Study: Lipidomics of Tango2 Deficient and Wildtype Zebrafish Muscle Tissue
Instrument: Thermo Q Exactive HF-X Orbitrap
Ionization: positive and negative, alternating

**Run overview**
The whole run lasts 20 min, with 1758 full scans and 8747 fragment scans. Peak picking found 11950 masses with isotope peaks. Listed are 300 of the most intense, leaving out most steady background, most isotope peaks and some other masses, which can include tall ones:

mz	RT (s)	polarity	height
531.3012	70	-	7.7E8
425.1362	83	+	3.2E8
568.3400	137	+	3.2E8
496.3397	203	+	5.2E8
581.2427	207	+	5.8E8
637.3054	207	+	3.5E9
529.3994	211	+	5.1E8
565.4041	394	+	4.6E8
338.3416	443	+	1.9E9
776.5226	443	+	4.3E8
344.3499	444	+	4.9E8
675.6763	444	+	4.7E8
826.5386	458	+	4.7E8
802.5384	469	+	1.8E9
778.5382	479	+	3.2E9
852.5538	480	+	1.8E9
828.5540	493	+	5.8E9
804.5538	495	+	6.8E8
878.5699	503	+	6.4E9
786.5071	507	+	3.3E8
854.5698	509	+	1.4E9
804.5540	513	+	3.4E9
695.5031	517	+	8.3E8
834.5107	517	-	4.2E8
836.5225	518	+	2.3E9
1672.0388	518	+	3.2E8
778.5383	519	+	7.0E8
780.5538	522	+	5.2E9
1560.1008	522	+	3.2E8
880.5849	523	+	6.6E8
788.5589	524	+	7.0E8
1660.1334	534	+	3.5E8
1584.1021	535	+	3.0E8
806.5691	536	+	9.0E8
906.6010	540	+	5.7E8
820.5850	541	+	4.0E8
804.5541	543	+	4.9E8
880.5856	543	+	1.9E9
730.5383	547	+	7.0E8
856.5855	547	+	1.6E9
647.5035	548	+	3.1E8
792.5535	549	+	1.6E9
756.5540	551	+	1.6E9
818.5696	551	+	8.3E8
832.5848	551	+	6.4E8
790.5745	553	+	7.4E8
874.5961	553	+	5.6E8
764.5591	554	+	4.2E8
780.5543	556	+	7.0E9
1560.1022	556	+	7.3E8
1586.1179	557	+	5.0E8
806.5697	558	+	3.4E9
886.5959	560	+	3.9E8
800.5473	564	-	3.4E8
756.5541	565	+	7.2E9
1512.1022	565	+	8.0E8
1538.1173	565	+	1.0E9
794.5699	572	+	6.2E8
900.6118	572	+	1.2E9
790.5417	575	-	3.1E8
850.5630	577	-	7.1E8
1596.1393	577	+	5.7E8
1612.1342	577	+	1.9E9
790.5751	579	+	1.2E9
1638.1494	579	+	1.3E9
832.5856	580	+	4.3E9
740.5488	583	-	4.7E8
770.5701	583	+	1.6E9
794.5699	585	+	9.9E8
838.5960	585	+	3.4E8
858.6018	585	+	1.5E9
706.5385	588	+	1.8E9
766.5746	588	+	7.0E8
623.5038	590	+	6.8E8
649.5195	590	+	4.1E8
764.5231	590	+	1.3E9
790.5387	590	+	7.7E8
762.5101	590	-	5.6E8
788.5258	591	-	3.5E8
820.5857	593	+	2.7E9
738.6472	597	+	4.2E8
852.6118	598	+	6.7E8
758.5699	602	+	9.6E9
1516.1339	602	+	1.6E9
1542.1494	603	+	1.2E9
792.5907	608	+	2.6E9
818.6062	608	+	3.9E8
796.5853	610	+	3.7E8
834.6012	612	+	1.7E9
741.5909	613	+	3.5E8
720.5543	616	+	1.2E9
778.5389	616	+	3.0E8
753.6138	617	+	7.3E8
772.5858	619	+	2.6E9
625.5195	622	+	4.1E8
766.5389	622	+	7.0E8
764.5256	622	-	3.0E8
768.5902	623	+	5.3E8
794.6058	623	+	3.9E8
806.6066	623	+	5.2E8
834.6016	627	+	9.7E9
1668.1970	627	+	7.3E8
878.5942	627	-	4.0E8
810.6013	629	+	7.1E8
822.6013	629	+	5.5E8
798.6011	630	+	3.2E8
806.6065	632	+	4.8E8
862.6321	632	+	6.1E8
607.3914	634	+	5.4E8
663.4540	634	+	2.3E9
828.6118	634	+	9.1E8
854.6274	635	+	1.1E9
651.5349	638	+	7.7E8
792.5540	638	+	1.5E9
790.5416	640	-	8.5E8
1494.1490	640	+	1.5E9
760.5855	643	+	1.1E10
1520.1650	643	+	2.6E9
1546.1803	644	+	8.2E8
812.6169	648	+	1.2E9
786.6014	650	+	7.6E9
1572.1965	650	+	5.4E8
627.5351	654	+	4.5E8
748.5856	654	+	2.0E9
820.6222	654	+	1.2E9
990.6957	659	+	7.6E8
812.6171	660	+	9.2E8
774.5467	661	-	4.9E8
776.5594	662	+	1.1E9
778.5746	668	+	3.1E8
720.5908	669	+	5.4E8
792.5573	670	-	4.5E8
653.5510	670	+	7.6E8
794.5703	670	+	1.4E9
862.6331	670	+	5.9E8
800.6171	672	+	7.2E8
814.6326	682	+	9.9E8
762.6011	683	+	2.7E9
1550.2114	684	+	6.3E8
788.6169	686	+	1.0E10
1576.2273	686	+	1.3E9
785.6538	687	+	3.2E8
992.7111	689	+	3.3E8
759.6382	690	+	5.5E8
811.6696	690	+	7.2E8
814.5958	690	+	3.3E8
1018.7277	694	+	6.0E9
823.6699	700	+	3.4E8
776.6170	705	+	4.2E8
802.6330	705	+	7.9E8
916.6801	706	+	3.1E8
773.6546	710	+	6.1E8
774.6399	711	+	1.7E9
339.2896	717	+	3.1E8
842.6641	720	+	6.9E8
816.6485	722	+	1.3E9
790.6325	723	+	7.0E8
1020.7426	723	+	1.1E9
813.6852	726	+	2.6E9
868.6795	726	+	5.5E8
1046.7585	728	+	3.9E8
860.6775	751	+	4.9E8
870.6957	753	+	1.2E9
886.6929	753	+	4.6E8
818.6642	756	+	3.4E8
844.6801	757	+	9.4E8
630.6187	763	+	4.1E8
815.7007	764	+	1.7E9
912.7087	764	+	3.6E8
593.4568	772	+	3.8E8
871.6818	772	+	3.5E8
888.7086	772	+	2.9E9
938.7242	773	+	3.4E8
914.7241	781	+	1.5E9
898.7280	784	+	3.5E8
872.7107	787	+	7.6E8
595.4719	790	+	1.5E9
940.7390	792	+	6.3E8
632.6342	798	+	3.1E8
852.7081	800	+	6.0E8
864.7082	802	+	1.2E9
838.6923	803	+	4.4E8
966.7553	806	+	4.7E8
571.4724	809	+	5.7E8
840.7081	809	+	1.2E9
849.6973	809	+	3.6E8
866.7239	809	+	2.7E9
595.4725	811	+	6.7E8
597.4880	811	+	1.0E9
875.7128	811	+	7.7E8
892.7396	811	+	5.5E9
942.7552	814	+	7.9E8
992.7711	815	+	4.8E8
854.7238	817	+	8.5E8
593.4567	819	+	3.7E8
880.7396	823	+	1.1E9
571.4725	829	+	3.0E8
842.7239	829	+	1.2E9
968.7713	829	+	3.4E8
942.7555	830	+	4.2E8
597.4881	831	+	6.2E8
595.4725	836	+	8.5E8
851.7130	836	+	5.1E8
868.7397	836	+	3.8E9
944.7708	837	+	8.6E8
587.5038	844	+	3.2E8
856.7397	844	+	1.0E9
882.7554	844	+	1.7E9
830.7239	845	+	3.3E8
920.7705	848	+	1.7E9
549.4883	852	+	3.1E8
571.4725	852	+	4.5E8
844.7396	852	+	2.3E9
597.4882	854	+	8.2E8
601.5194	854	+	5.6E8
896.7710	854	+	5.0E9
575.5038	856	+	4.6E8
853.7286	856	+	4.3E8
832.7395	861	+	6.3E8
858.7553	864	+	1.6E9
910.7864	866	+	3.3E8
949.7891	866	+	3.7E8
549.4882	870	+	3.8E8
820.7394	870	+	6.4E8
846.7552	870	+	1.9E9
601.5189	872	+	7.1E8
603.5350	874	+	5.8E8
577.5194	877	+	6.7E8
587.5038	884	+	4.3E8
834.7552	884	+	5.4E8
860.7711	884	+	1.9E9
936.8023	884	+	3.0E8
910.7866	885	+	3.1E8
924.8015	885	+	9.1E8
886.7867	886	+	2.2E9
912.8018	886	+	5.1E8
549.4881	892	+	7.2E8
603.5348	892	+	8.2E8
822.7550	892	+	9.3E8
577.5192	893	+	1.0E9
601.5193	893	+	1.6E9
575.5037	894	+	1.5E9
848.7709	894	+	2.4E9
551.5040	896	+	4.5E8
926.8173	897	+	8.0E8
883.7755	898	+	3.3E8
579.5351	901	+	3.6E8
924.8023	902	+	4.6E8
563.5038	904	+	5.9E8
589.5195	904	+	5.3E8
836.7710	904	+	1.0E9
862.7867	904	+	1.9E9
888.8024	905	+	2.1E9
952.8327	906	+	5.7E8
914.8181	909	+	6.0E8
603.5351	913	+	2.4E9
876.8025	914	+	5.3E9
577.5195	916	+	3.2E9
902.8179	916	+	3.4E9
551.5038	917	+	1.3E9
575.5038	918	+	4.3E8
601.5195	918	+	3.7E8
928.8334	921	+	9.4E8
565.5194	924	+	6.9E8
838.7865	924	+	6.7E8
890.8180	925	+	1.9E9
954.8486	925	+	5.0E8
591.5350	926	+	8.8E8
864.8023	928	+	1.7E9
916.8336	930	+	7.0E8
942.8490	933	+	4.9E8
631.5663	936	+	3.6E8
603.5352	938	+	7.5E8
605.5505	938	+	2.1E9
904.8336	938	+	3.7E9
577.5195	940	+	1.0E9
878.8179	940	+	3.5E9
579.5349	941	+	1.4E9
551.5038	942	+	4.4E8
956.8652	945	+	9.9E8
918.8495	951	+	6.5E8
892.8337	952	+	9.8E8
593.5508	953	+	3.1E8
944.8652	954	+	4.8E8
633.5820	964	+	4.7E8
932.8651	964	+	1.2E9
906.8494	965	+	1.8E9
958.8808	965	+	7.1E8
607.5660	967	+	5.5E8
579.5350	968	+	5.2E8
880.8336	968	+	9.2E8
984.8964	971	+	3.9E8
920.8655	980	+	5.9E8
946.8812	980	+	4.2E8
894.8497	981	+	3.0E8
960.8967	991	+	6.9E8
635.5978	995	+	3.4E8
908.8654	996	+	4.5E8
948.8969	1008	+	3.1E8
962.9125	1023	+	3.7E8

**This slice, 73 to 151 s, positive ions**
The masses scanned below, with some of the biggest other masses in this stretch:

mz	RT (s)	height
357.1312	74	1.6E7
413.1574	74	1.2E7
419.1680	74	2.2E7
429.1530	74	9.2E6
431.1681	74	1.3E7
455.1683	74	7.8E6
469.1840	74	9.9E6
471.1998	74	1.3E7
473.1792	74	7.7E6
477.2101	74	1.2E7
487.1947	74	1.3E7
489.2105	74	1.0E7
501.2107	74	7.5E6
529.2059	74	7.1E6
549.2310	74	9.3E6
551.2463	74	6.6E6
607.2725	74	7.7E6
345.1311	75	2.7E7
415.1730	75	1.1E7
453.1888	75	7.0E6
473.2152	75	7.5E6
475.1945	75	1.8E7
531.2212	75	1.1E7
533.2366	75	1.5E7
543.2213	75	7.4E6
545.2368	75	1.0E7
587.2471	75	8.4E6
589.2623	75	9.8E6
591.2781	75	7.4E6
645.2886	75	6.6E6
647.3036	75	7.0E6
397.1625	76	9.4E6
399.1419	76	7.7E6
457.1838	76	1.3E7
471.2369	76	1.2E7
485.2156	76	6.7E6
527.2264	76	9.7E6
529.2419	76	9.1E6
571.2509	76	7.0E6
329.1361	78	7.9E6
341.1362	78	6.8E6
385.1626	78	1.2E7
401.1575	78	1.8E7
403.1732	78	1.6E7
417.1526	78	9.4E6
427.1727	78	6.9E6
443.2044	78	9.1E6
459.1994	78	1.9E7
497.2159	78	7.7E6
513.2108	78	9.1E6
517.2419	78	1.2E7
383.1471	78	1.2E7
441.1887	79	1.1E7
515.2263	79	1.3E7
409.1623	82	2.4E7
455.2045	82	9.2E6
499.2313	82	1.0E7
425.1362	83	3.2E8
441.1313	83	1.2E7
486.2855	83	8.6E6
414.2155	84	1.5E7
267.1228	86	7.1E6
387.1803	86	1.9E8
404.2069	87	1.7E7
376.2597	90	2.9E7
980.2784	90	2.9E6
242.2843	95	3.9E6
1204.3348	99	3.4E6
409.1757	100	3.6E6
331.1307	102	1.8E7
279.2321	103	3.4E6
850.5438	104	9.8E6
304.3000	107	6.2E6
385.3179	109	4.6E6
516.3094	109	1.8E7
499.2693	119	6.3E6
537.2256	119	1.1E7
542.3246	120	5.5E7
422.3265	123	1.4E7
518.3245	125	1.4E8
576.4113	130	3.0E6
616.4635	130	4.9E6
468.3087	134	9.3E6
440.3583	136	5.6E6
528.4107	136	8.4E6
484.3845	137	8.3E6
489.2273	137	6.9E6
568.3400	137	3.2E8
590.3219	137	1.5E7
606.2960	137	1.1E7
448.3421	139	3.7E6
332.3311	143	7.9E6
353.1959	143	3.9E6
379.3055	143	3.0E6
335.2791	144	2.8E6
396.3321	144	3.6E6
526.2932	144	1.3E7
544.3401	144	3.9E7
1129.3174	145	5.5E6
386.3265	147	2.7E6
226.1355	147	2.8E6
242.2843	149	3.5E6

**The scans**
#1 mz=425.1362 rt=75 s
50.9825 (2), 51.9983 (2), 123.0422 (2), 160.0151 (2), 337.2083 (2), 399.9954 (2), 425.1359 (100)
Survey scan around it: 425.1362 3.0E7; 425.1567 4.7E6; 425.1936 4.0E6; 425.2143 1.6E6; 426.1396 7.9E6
Tentative composition C22H26KO6+. Another ion of the same compound would help confirm this.

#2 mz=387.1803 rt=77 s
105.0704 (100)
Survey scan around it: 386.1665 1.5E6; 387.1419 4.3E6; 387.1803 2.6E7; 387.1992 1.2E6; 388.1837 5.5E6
Comes out with scan 1, and the two masses fit one molecule, C22H26O6, as [M+K]+ there and [M+H]+ here. So this ion is probably C22H27O6+.
Peak formulas, by exact mass: 105.0704 = C8H9+
Chance of each structure for C22H26O6 [M+H]+: Cc1ccc(C2OC3COC(c4ccc(C)cc4)OC3C(C(O)CO)O2)cc1 35% | not listed 65%

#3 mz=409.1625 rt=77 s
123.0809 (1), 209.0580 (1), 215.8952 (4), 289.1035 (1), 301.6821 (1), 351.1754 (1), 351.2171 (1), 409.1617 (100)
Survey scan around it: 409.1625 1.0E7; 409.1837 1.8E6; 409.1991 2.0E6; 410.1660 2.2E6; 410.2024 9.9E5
Appears at about the same time as scan 1, and the two masses fit one molecule, C22H26O6, as [M+K]+ there and [M+Na]+ here. The ion is then C22H26NaO6+.

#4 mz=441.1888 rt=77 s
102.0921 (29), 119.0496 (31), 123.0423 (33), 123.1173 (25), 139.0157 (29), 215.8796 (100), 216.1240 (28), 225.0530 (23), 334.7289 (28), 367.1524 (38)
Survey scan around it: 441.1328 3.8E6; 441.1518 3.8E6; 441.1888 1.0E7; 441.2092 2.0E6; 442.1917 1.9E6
Tentative composition C23H30NaO7+. Another ion of the same compound would help confirm this. The spectrum may be mixed.
Peak formulas, by exact mass: 367.1524 = C20H24NaO5+ | 225.0530 = C12H10NaO3+ | 123.1173 = C9H15+ | 123.0423 = C5H8NaO2+ | 119.0496 = C8H7O+

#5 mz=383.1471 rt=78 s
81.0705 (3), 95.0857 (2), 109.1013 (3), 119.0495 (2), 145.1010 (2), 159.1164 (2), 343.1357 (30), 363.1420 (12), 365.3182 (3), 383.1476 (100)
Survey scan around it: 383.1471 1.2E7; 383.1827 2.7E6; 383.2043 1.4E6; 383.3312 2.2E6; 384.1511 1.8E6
Tentative composition C20H24NaO6+. Another ion of the same compound would help confirm this.

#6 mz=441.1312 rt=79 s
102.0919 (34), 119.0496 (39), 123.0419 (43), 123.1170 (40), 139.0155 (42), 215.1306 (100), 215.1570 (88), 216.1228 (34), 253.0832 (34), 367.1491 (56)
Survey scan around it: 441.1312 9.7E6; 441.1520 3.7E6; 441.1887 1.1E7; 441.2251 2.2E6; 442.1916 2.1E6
Low-mass fragments fit 123.1170 C9H15+, 102.0919 C5H12NO+. The spectrum may be mixed.

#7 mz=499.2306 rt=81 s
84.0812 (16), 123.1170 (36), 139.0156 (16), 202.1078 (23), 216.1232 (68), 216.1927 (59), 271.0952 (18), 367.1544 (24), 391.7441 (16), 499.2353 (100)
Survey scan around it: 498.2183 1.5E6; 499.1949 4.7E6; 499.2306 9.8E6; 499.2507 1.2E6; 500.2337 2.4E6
Low-mass fragments fit 123.1170 C9H15+, 84.0812 C5H10N+.

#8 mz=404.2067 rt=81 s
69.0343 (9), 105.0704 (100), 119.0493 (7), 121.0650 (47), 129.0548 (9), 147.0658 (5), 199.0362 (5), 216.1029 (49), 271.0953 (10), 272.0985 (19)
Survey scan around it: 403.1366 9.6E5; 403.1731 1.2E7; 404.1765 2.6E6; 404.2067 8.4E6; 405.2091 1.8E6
Tentative composition C22H30NO6+.
Peak formulas, by exact mass: 216.1029 = C13H14NO2+ | 147.0658 = C6H11O4+ | 129.0548 = C6H9O3+ | 121.0650 = C8H9O+ | 119.0493 = C8H7O+ | 105.0704 = C8H9+ | 69.0343 = C4H5O+

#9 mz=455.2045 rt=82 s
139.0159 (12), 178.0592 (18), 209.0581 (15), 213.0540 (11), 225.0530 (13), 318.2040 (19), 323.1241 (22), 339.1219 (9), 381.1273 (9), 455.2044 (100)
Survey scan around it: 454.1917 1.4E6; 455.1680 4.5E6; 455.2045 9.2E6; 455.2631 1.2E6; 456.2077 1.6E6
Not annotated.

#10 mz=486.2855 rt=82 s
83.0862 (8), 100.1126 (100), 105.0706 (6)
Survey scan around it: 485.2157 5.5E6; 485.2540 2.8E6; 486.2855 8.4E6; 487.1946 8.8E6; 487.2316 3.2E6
Level 4: C28H40NO6+.
Peak formulas, by exact mass: 105.0706 = C8H9+ | 83.0862 = C6H11+

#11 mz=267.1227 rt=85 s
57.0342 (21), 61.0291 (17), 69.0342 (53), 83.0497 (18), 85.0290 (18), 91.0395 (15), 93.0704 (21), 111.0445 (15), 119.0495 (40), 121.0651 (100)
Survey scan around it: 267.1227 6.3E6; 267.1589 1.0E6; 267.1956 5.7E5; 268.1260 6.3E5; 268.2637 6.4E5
Ion formula C14H19O5+; adduct and structure open.
Peak formulas, by exact mass: 121.0651 = C8H9O+ | 119.0495 = C8H7O+ | 111.0445 = C6H7O2+ | 93.0704 = C7H9+ | 91.0395 = C3H7O3+ | 85.0290 = C4H5O2+ | 83.0497 = C5H7O+ | 69.0342 = C4H5O+ | 61.0291 = C2H5O2+ | 57.0342 = C3H5O+

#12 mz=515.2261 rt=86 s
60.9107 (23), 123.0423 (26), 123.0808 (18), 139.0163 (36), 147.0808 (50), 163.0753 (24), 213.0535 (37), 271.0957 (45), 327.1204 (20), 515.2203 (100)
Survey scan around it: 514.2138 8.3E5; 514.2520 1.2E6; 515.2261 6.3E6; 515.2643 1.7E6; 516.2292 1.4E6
Low-mass fragments fit 123.0808 C8H11O+.

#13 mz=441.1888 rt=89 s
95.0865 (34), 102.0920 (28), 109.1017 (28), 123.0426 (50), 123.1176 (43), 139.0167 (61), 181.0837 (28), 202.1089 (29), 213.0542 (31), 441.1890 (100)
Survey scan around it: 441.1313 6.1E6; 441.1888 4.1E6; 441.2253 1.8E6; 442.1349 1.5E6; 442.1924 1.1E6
Tentative composition C23H30NaO7+. Another ion of the same compound would help confirm this. The spectrum may be mixed.
Peak formulas, by exact mass: 441.1890 = precursor | 213.0542 = C11H10NaO3+ | 181.0837 = C8H14NaO3+ | 123.1176 = C9H15+ | 123.0426 = C5H8NaO2+ | 109.1017 = C8H13+ | 95.0865 = C7H11+

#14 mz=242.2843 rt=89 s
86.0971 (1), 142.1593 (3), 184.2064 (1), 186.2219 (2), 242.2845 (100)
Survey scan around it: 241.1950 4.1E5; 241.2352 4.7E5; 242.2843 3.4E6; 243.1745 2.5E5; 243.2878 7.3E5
Tentatively Tetrabutylammonium, CCCC[N+](CCCC)(CCCC)CCCC (C16H36N, [M]+). Likely class: Organonitrogen compounds.
Peak formulas, by exact mass: 242.2845 = precursor | 186.2219 = C12H28N+ | 184.2064 = C12H26N+ | 142.1593 = C9H20N+ | 86.0971 = C5H12N+
Chance of each structure for C16H36N [M]+: Tetrabutylammonium, CCCC[N+](CCCC)(CCCC)CCCC 63% | not listed 37%

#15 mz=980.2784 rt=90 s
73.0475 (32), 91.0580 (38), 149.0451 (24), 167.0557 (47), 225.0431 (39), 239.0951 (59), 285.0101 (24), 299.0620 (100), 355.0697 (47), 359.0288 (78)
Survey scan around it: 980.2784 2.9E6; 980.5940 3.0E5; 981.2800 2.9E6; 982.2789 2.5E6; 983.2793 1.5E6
Low-mass fragments fit 149.0451 C5H9O5+.

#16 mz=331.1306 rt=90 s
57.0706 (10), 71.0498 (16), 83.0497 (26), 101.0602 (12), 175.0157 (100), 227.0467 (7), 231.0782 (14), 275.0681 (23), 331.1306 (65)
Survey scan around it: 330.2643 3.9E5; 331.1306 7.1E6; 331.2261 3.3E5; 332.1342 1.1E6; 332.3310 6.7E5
Neutral losses: C4H8 to 275.0681. Low-mass fragments fit 101.0602 C5H9O2+, 83.0497 C5H7O+, 71.0498 C4H7O+, 57.0706 C4H9+. Candidate ion formulas, none certain: C20H20NaO3+, score 0.20.

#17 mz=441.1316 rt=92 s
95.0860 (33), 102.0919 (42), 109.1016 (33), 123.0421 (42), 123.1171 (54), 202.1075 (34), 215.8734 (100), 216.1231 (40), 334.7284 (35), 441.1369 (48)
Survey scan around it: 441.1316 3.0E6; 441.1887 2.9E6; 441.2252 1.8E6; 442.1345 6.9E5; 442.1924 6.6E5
Low-mass fragments fit 123.1171 C9H15+, 109.1016 C8H13+, 102.0919 C5H12NO+, 95.0860 C7H11+. The spectrum may be mixed.

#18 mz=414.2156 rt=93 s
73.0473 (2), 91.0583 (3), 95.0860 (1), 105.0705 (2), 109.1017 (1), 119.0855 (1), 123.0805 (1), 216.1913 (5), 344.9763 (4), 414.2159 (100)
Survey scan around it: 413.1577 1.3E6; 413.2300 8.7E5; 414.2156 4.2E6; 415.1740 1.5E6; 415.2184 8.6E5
Ion formula C21H33KN3O3+; adduct and structure open. Another ion of the same compound would help confirm this.

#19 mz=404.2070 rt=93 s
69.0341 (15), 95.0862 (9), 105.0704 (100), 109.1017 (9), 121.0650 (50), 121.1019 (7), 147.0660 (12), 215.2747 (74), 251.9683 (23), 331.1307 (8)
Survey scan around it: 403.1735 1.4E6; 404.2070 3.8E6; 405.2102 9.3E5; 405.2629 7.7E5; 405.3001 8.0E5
Tentative composition C22H30NO6+.
Peak formulas, by exact mass: 147.0660 = C6H11O4+ | 121.1019 = C9H13+ | 121.0650 = C8H9O+ | 109.1017 = C8H13+ | 105.0704 = C8H9+ | 95.0862 = C7H11+ | 69.0341 = C4H5O+
Chance of each structure for C22H26O6 [M+NH4]+: Cc1ccc(C2OC3COC(c4ccc(C)cc4)OC3C(C(O)CO)O2)cc1 10% | not listed 90%

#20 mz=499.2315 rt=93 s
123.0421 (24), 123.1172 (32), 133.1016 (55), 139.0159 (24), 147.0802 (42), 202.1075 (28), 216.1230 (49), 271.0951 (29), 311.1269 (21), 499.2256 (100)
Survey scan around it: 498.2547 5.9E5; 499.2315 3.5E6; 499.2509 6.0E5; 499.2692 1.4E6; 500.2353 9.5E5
Low-mass fragments fit 133.1016 C10H13+, 123.1172 C9H15+.

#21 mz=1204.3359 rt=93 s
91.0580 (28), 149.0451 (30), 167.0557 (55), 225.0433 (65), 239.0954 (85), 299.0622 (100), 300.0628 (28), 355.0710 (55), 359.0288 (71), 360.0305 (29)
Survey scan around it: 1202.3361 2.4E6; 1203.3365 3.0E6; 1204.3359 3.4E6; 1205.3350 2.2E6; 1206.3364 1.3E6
Low-mass fragments fit 149.0451 C5H9O5+.

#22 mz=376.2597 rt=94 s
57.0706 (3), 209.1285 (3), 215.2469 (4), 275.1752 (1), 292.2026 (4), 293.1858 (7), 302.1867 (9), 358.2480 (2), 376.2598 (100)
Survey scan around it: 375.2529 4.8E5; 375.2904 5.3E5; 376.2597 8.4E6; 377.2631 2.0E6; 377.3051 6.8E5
[M+H]+ of C21H33N3O3, probably CC(C)(C)C(=O)Nc1cc(NC(=O)C(C)(C)C)cc(NC(=O)C(C)(C)C)c1. Likely class: Benzene and substituted derivatives.
Peak formulas, by exact mass: 376.2598 = precursor | 302.1867 = C17H24N3O2+ | 292.2026 = C16H26N3O2+ | 209.1285 = C11H17N2O2+ | 57.0706 = C4H9+
Chance of each structure for C21H33N3O3 [M+H]+: CC(C)(C)C(=O)Nc1cc(NC(=O)C(C)(C)C)cc(NC(=O)C(C)(C)C)c1 75% | not listed 25%

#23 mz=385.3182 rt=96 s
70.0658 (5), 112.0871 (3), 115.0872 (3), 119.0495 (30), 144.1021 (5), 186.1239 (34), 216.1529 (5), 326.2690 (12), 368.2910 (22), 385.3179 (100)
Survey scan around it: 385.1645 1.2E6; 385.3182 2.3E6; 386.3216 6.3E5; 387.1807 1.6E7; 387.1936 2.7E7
[M+H]+ of C20H40N4O3; probably Ethyl lauroyl arginate, CCCCCCCCCCCC(=O)NC(CCCN=C(N)N)C(=O)OCC or a near isomer. Likely class: Carboxylic acids and derivatives. The spectrum may be mixed.
Peak formulas, by exact mass: 385.3179 = precursor | 186.1239 = C8H16N3O2+ | 144.1021 = C7H14NO2+ | 119.0495 = C8H7O+ | 115.0872 = C5H11N2O+ | 112.0871 = C5H10N3+ | 70.0658 = C4H8N+

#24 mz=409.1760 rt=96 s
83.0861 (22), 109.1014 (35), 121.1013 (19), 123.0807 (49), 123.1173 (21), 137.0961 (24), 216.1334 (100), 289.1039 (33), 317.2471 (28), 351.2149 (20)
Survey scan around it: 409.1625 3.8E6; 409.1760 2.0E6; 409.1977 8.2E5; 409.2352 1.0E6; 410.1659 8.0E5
Low-mass fragments fit 123.1173 C9H15+, 123.0807 C8H11O+, 121.1013 C9H13+, 109.1014 C8H13+, 83.0861 C6H11+. The spectrum may be mixed.

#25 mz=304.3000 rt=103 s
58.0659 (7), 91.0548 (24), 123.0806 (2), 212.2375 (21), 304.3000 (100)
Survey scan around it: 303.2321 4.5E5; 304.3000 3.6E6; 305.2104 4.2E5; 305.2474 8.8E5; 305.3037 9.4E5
Ion formula C21H38N+; adduct and structure open. Likely class: Benzene and substituted derivatives.
Peak formulas, by exact mass: 304.3000 = precursor | 212.2375 = C14H30N+ | 91.0548 = C7H7+ | 58.0659 = C3H8N+

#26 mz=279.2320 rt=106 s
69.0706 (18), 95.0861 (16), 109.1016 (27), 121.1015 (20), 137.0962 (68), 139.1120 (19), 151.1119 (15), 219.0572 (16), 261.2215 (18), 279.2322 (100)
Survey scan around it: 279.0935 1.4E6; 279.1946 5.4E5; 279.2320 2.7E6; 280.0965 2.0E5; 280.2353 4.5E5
Ion formula C18H31O2+; adduct and structure open.
Peak formulas, by exact mass: 279.2322 = precursor | 261.2215 = C18H29O+ | 151.1119 = C10H15O+ | 139.1120 = C9H15O+ | 137.0962 = C9H13O+ | 121.1015 = C9H13+ | 109.1016 = C8H13+ | 95.0861 = C7H11+ | 69.0706 = C5H9+

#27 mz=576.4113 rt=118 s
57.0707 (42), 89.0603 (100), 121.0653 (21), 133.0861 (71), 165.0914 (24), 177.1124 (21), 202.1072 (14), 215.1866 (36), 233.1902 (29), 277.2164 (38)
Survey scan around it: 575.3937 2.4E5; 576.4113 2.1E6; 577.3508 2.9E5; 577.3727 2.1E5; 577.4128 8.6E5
Tentatively Anapoe-X-114, CC(C)(C)CC(C)(C)c1ccc(OCCOCCOCCOCCOCCOCCOCCOCCO)cc1 (C30H54O9, [M+NH4]+).
Peak formulas, by exact mass: 233.1902 = C16H25O+ | 177.1124 = C8H17O4+ | 165.0914 = C10H13O2+ | 133.0861 = C6H13O3+ | 121.0653 = C8H9O+ | 89.0603 = C4H9O2+ | 57.0707 = C4H9+
Chance of each structure for C30H54O9 [M+NH4]+: Anapoe-X-114, CC(C)(C)CC(C)(C)c1ccc(OCCOCCOCCOCCOCCOCCOCCOCCO)cc1 51% | CCCCCCCCc1ccc(OCCOCCOCCOCCOCCOCCOCCOCCO)cc1 11% | not listed 38%

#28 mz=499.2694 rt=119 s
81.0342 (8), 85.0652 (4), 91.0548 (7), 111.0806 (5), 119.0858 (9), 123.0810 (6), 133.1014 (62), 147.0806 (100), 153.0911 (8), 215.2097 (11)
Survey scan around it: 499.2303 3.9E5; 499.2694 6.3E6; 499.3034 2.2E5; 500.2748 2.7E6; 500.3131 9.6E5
Ion formula C29H39O7+; adduct and structure open.
Peak formulas, by exact mass: 153.0911 = C9H13O2+ | 147.0806 = C10H11O+ | 133.1014 = C10H13+ | 123.0810 = C8H11O+ | 119.0858 = C9H11+ | 111.0806 = C7H11O+ | 91.0548 = C7H7+ | 85.0652 = C5H9O+ | 81.0342 = C5H5O+

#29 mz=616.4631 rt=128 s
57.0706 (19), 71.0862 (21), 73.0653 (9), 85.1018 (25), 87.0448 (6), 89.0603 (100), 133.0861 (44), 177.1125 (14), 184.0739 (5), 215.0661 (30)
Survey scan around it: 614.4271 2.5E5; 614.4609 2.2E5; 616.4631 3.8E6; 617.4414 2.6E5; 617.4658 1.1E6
Level 3: related to the [M+NH4]+ ion of Polidocanol, CCCCCCCCCCCCOCCOCCOCCOCCOCCOCCOCCOCCOCCO, with +O (+15.9949 Da). Ion C30H66NO11+, neutral C30H62O11. Treat the relationship as a lead only.
Peak formulas, by exact mass: 177.1125 = C8H17O4+ | 133.0861 = C6H13O3+ | 89.0603 = C4H9O2+ | 87.0448 = C4H7O2+ | 85.1018 = C6H13+ | 73.0653 = C4H9O+ | 71.0862 = C5H11+ | 57.0706 = C4H9+

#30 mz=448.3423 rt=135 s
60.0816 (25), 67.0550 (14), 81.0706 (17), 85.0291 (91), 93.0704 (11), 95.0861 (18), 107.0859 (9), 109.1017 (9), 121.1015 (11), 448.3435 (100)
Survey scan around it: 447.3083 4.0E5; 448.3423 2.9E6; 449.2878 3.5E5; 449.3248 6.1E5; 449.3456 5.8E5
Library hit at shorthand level: CAR 20:4 | C27H45NO4 | [M+H]+.
Peak formulas, by exact mass: 448.3435 = precursor | 121.1015 = C9H13+ | 109.1017 = C8H13+ | 107.0859 = C8H11+ | 95.0861 = C7H11+ | 93.0704 = C7H9+ | 85.0291 = C4H5O2+ | 81.0706 = C6H9+ | 67.0550 = C5H7+ | 60.0816 = C3H10N+

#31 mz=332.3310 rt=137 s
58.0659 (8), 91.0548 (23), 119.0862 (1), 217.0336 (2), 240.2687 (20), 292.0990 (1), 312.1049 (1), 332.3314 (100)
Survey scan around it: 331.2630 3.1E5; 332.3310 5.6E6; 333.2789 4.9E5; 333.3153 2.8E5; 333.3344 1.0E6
[M]+ of C23H42N: Benzyl-dimethyl-tetradecylammonium, CCCCCCCCCCCCCC[N+](C)(C)Cc1ccccc1, or an isomer much like it. Likely class: Benzene and substituted derivatives.
Peak formulas, by exact mass: 332.3314 = precursor | 240.2687 = C16H34N+ | 119.0862 = C9H11+ | 91.0548 = C7H7+ | 58.0659 = C3H8N+

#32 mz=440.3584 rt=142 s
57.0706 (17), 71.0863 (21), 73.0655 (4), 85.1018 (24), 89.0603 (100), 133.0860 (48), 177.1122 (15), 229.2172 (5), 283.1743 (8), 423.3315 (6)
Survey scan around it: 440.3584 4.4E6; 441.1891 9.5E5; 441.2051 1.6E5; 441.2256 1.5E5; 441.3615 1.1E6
[M+NH4]+ of C22H46O7; a weak lead is CCCCCCCCCCOCCOCCOCCOCCOCCOCCO or something close to it. Likely class: Organooxygen compounds.
Peak formulas, by exact mass: 229.2172 = C14H29O2+ | 177.1122 = C8H17O4+ | 133.0860 = C6H13O3+ | 89.0603 = C4H9O2+ | 85.1018 = C6H13+ | 73.0655 = C4H9O+ | 71.0863 = C5H11+ | 57.0706 = C4H9+

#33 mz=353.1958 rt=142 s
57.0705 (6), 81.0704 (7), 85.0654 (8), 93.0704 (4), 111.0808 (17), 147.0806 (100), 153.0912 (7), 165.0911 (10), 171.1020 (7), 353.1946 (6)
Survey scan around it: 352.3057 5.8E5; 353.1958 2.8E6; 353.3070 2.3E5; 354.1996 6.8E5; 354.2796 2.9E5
Ion C19H29O6+, likely [M+H]+ of C19H28O6; structure open.
Peak formulas, by exact mass: 353.1946 = precursor | 171.1020 = C9H15O3+ | 165.0911 = C10H13O2+ | 153.0912 = C9H13O2+ | 147.0806 = C10H11O+ | 111.0808 = C7H11O+ | 93.0704 = C7H9+ | 85.0654 = C5H9O+ | 81.0704 = C6H9+ | 57.0705 = C4H9+

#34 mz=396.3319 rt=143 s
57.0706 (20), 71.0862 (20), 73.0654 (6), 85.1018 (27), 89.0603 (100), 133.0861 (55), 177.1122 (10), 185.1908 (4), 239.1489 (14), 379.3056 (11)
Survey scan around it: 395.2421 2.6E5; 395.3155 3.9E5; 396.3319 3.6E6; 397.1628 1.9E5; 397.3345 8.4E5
[M+NH4]+ of C20H42O6; a weak lead is 2-[2-[2-[2-(2-decoxyethoxy)ethoxy]ethoxy]ethoxy]ethanol, CCCCCCCCCCOCCOCCOCCOCCOCCO or something close to it. Likely class: Organooxygen compounds.
Peak formulas, by exact mass: 185.1908 = C12H25O+ | 177.1122 = C8H17O4+ | 133.0861 = C6H13O3+ | 89.0603 = C4H9O2+ | 85.1018 = C6H13+ | 73.0654 = C4H9O+ | 71.0862 = C5H11+ | 57.0706 = C4H9+

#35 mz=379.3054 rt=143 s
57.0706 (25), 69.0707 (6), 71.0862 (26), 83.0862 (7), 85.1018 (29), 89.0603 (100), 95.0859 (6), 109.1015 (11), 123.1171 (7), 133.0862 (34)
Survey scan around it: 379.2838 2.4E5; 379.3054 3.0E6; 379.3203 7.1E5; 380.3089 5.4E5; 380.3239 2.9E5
Comes out with scan 34, and together they fit one molecule, C20H42O6, as [M+NH4]+ there and [M+H]+ here. [M+H]+ of C20H42O6; a weak lead is 2-[2-[2-[2-(2-decoxyethoxy)ethoxy]ethoxy]ethoxy]ethanol, CCCCCCCCCCOCCOCCOCCOCCOCCO or something close to it.
Peak formulas, by exact mass: 133.0862 = C6H13O3+ | 123.1171 = C9H15+ | 109.1015 = C8H13+ | 95.0859 = C7H11+ | 89.0603 = C4H9O2+ | 85.1018 = C6H13+ | 83.0862 = C6H11+ | 71.0862 = C5H11+ | 69.0707 = C5H9+ | 57.0706 = C4H9+

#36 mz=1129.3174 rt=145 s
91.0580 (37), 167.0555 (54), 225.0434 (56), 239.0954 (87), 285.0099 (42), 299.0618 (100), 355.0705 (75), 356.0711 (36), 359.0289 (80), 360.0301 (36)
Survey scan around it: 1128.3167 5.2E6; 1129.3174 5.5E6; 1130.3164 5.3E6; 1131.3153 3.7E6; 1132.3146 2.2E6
No confident match or formula.

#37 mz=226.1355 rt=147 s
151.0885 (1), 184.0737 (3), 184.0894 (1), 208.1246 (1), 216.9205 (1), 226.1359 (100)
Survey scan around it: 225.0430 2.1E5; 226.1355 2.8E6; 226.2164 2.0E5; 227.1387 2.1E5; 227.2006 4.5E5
Neutral losses: H2O to 208.1246, C3H6 to 184.0894.

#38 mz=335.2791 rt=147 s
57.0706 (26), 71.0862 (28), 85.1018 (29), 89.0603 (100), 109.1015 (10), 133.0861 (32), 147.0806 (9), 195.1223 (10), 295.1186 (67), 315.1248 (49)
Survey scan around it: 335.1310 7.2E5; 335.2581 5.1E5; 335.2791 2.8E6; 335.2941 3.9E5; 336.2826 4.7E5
[M+H]+ of C18H38O5; a weak lead is 2-[2-[2-(2-decoxyethoxy)ethoxy]ethoxy]ethanol, CCCCCCCCCCOCCOCCOCCOCCO or something close to it.
Peak formulas, by exact mass: 109.1015 = C8H13+ | 85.1018 = C6H13+ | 71.0862 = C5H11+ | 57.0706 = C4H9+
Chance of each structure for C18H38O5 [M+H]+: 2-[2-[2-(2-decoxyethoxy)ethoxy]ethoxy]ethanol, CCCCCCCCCCOCCOCCOCCOCCO 40% | 2-[2-[2-[2-(3-methylnonoxy)ethoxy]ethoxy]ethoxy]ethanol, CCCCCCC(C)CCOCCOCCOCCOCCO 4% | 2-[2-[2-(2-decan-2-yloxyethoxy)ethoxy]ethoxy]ethanol, CCCCCCCCC(C)OCCOCCOCCOCCO 3% | not listed 53%

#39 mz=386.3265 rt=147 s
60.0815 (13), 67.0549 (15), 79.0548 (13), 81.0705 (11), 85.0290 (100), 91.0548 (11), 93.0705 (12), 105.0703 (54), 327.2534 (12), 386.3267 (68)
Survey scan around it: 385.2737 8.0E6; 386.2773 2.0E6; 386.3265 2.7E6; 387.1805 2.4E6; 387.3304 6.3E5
[M+H]+ of CAR 15:0, C22H43NO4 (rule-based lipid annotation).
Peak formulas, by exact mass: 386.3267 = precursor | 327.2534 = C19H35O4+ | 105.0703 = C8H9+ | 93.0705 = C7H9+ | 91.0548 = C7H7+ | 85.0290 = C4H5O2+ | 81.0705 = C6H9+ | 79.0548 = C6H7+ | 67.0549 = C5H7+ | 60.0815 = C3H10N+

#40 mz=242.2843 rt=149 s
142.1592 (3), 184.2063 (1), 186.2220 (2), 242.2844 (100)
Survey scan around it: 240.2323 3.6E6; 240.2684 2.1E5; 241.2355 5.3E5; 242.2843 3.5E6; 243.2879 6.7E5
Tentatively Tetrabutylammonium, CCCC[N+](CCCC)(CCCC)CCCC (C16H36N, [M]+). Likely class: Organonitrogen compounds.
Peak formulas, by exact mass: 242.2844 = precursor | 186.2220 = C12H28N+ | 184.2063 = C12H26N+ | 142.1592 = C9H20N+
Chance of each structure for C16H36N [M]+: Tetrabutylammonium, CCCC[N+](CCCC)(CCCC)CCCC 54% | not listed 46%

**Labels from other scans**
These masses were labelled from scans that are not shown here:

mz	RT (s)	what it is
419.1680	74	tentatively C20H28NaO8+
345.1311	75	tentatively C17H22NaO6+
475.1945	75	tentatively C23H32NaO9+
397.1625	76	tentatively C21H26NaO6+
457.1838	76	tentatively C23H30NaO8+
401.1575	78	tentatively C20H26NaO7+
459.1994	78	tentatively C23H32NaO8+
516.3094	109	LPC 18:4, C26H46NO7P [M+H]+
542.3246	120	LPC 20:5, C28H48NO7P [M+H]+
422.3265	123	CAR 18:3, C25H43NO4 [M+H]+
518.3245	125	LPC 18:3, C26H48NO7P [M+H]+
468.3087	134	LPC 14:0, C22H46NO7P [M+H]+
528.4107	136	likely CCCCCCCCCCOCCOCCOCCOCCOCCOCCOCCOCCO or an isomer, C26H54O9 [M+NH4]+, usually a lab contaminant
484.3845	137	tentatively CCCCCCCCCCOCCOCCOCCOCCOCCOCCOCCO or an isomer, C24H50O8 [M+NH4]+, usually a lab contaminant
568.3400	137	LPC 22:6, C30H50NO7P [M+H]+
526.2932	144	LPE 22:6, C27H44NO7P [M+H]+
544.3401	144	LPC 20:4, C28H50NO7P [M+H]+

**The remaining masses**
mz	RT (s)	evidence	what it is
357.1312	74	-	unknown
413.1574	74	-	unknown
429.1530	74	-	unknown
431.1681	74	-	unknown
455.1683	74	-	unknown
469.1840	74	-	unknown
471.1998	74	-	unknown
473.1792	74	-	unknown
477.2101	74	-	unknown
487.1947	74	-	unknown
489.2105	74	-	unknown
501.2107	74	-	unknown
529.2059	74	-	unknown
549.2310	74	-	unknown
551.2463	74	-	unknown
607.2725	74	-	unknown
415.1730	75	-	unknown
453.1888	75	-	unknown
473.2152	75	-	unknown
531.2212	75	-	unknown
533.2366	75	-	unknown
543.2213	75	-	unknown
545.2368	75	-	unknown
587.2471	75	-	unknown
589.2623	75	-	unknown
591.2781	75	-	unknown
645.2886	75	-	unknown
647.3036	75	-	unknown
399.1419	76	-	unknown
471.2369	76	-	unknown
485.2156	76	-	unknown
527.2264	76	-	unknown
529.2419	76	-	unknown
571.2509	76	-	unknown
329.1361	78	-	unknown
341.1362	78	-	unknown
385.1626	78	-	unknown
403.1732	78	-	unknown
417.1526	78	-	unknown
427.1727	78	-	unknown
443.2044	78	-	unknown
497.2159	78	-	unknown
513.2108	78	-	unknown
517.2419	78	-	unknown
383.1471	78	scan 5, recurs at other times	tentatively C20H24NaO6+ (perhaps background, or a peak's tail)
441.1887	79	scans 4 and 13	tentatively C23H30NaO7+ (the spectrum may be mixed)
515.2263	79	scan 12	unknown
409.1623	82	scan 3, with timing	probably [M+Na]+ of the molecule that gives 425.1362 (tentatively C22H26O6)
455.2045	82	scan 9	unknown
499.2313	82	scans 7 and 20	unknown
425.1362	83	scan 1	tentatively C22H26KO6+, which with 387.1803 and 409.1623 fits [M+K]+ of C22H26O6
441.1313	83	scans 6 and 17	unknown
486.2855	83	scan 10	C28H40NO6+
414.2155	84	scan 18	probably C21H33KN3O3+
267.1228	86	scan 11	C14H19O5+
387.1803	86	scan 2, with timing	probably [M+H]+ of the molecule that gives 425.1362 (tentatively C22H26O6)
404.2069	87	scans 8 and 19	tentatively C22H30NO6+
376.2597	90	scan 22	likely CC(C)(C)C(=O)Nc1cc(NC(=O)C(C)(C)C)cc(NC(=O)C(C)(C)C)c1, C21H33N3O3 [M+H]+, usually a lab contaminant
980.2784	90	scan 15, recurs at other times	unknown (perhaps background, or a peak's tail)
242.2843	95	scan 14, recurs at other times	tentatively Tetrabutylammonium, C16H36N [M]+, usually a lab contaminant (perhaps background, or a peak's tail)
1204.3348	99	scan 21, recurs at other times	unknown (perhaps background, or a peak's tail)
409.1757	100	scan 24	unknown
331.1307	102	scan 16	unknown
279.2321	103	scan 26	C18H31O2+
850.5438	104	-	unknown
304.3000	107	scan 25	C21H38N+
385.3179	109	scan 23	likely Ethyl lauroyl arginate or an isomer, C20H40N4O3 [M+H]+ (the spectrum may be mixed)
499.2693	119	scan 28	C29H39O7+
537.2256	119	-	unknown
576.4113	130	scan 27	tentatively Anapoe-X-114, C30H54O9 [M+NH4]+, usually a lab contaminant
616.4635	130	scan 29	probably C30H62O11 [M+NH4]+
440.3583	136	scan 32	tentatively CCCCCCCCCCOCCOCCOCCOCCOCCOCCO or an isomer, C22H46O7 [M+NH4]+, usually a lab contaminant
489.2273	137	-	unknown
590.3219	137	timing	probably [M+Na]+ of the molecule that gives 568.3400 (LPC 22:6)
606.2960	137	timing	probably [M+K]+ of the molecule that gives 568.3400 (LPC 22:6)
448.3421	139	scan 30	putatively CAR 20:4, C27H45NO4 [M+H]+
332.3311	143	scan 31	Benzyl-dimethyl-tetradecylammonium or an isomer, C23H42N [M]+, usually a lab contaminant
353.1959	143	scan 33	probably C19H28O6 [M+H]+
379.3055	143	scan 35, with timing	probably [M+H]+ of the molecule that gives 396.3321 (C20H42O6), usually a lab contaminant
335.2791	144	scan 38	tentatively 2-[2-[2-(2-decoxyethoxy)ethoxy]ethoxy]ethanol or an isomer, C18H38O5 [M+H]+, usually a lab contaminant
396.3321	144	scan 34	tentatively 2-[2-[2-[2-(2-decoxyethoxy)ethoxy]ethoxy]ethoxy]ethanol or an isomer, C20H42O6 [M+NH4]+, usually a lab contaminant
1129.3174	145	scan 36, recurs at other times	unknown (perhaps background, or a peak's tail)
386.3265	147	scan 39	CAR 15:0, C22H43NO4 [M+H]+
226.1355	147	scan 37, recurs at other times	unknown (perhaps background, or a peak's tail)
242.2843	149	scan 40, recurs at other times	tentatively Tetrabutylammonium, C16H36N [M]+, usually a lab contaminant (perhaps background, or a peak's tail)

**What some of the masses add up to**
- At 83 s, 3 masses probably come from one molecule, C22H26O6: 425.1362 [M+K]+, 387.1803 [M+H]+ and 409.1623 [M+Na]+.
- At 137 s, 3 masses probably come from one molecule, LPC 22:6 (C30H50NO7P): 568.3400 [M+H]+, 590.3219 [M+Na]+ and 606.2960 [M+K]+.
- At 144 s, 2 masses probably come from one molecule, tentatively 2-[2-[2-[2-(2-decoxyethoxy)ethoxy]ethoxy]ethoxy]ethanol or an isomer (C20H42O6), usually a lab contaminant: 396.3321 [M+NH4]+ and 379.3055 [M+H]+.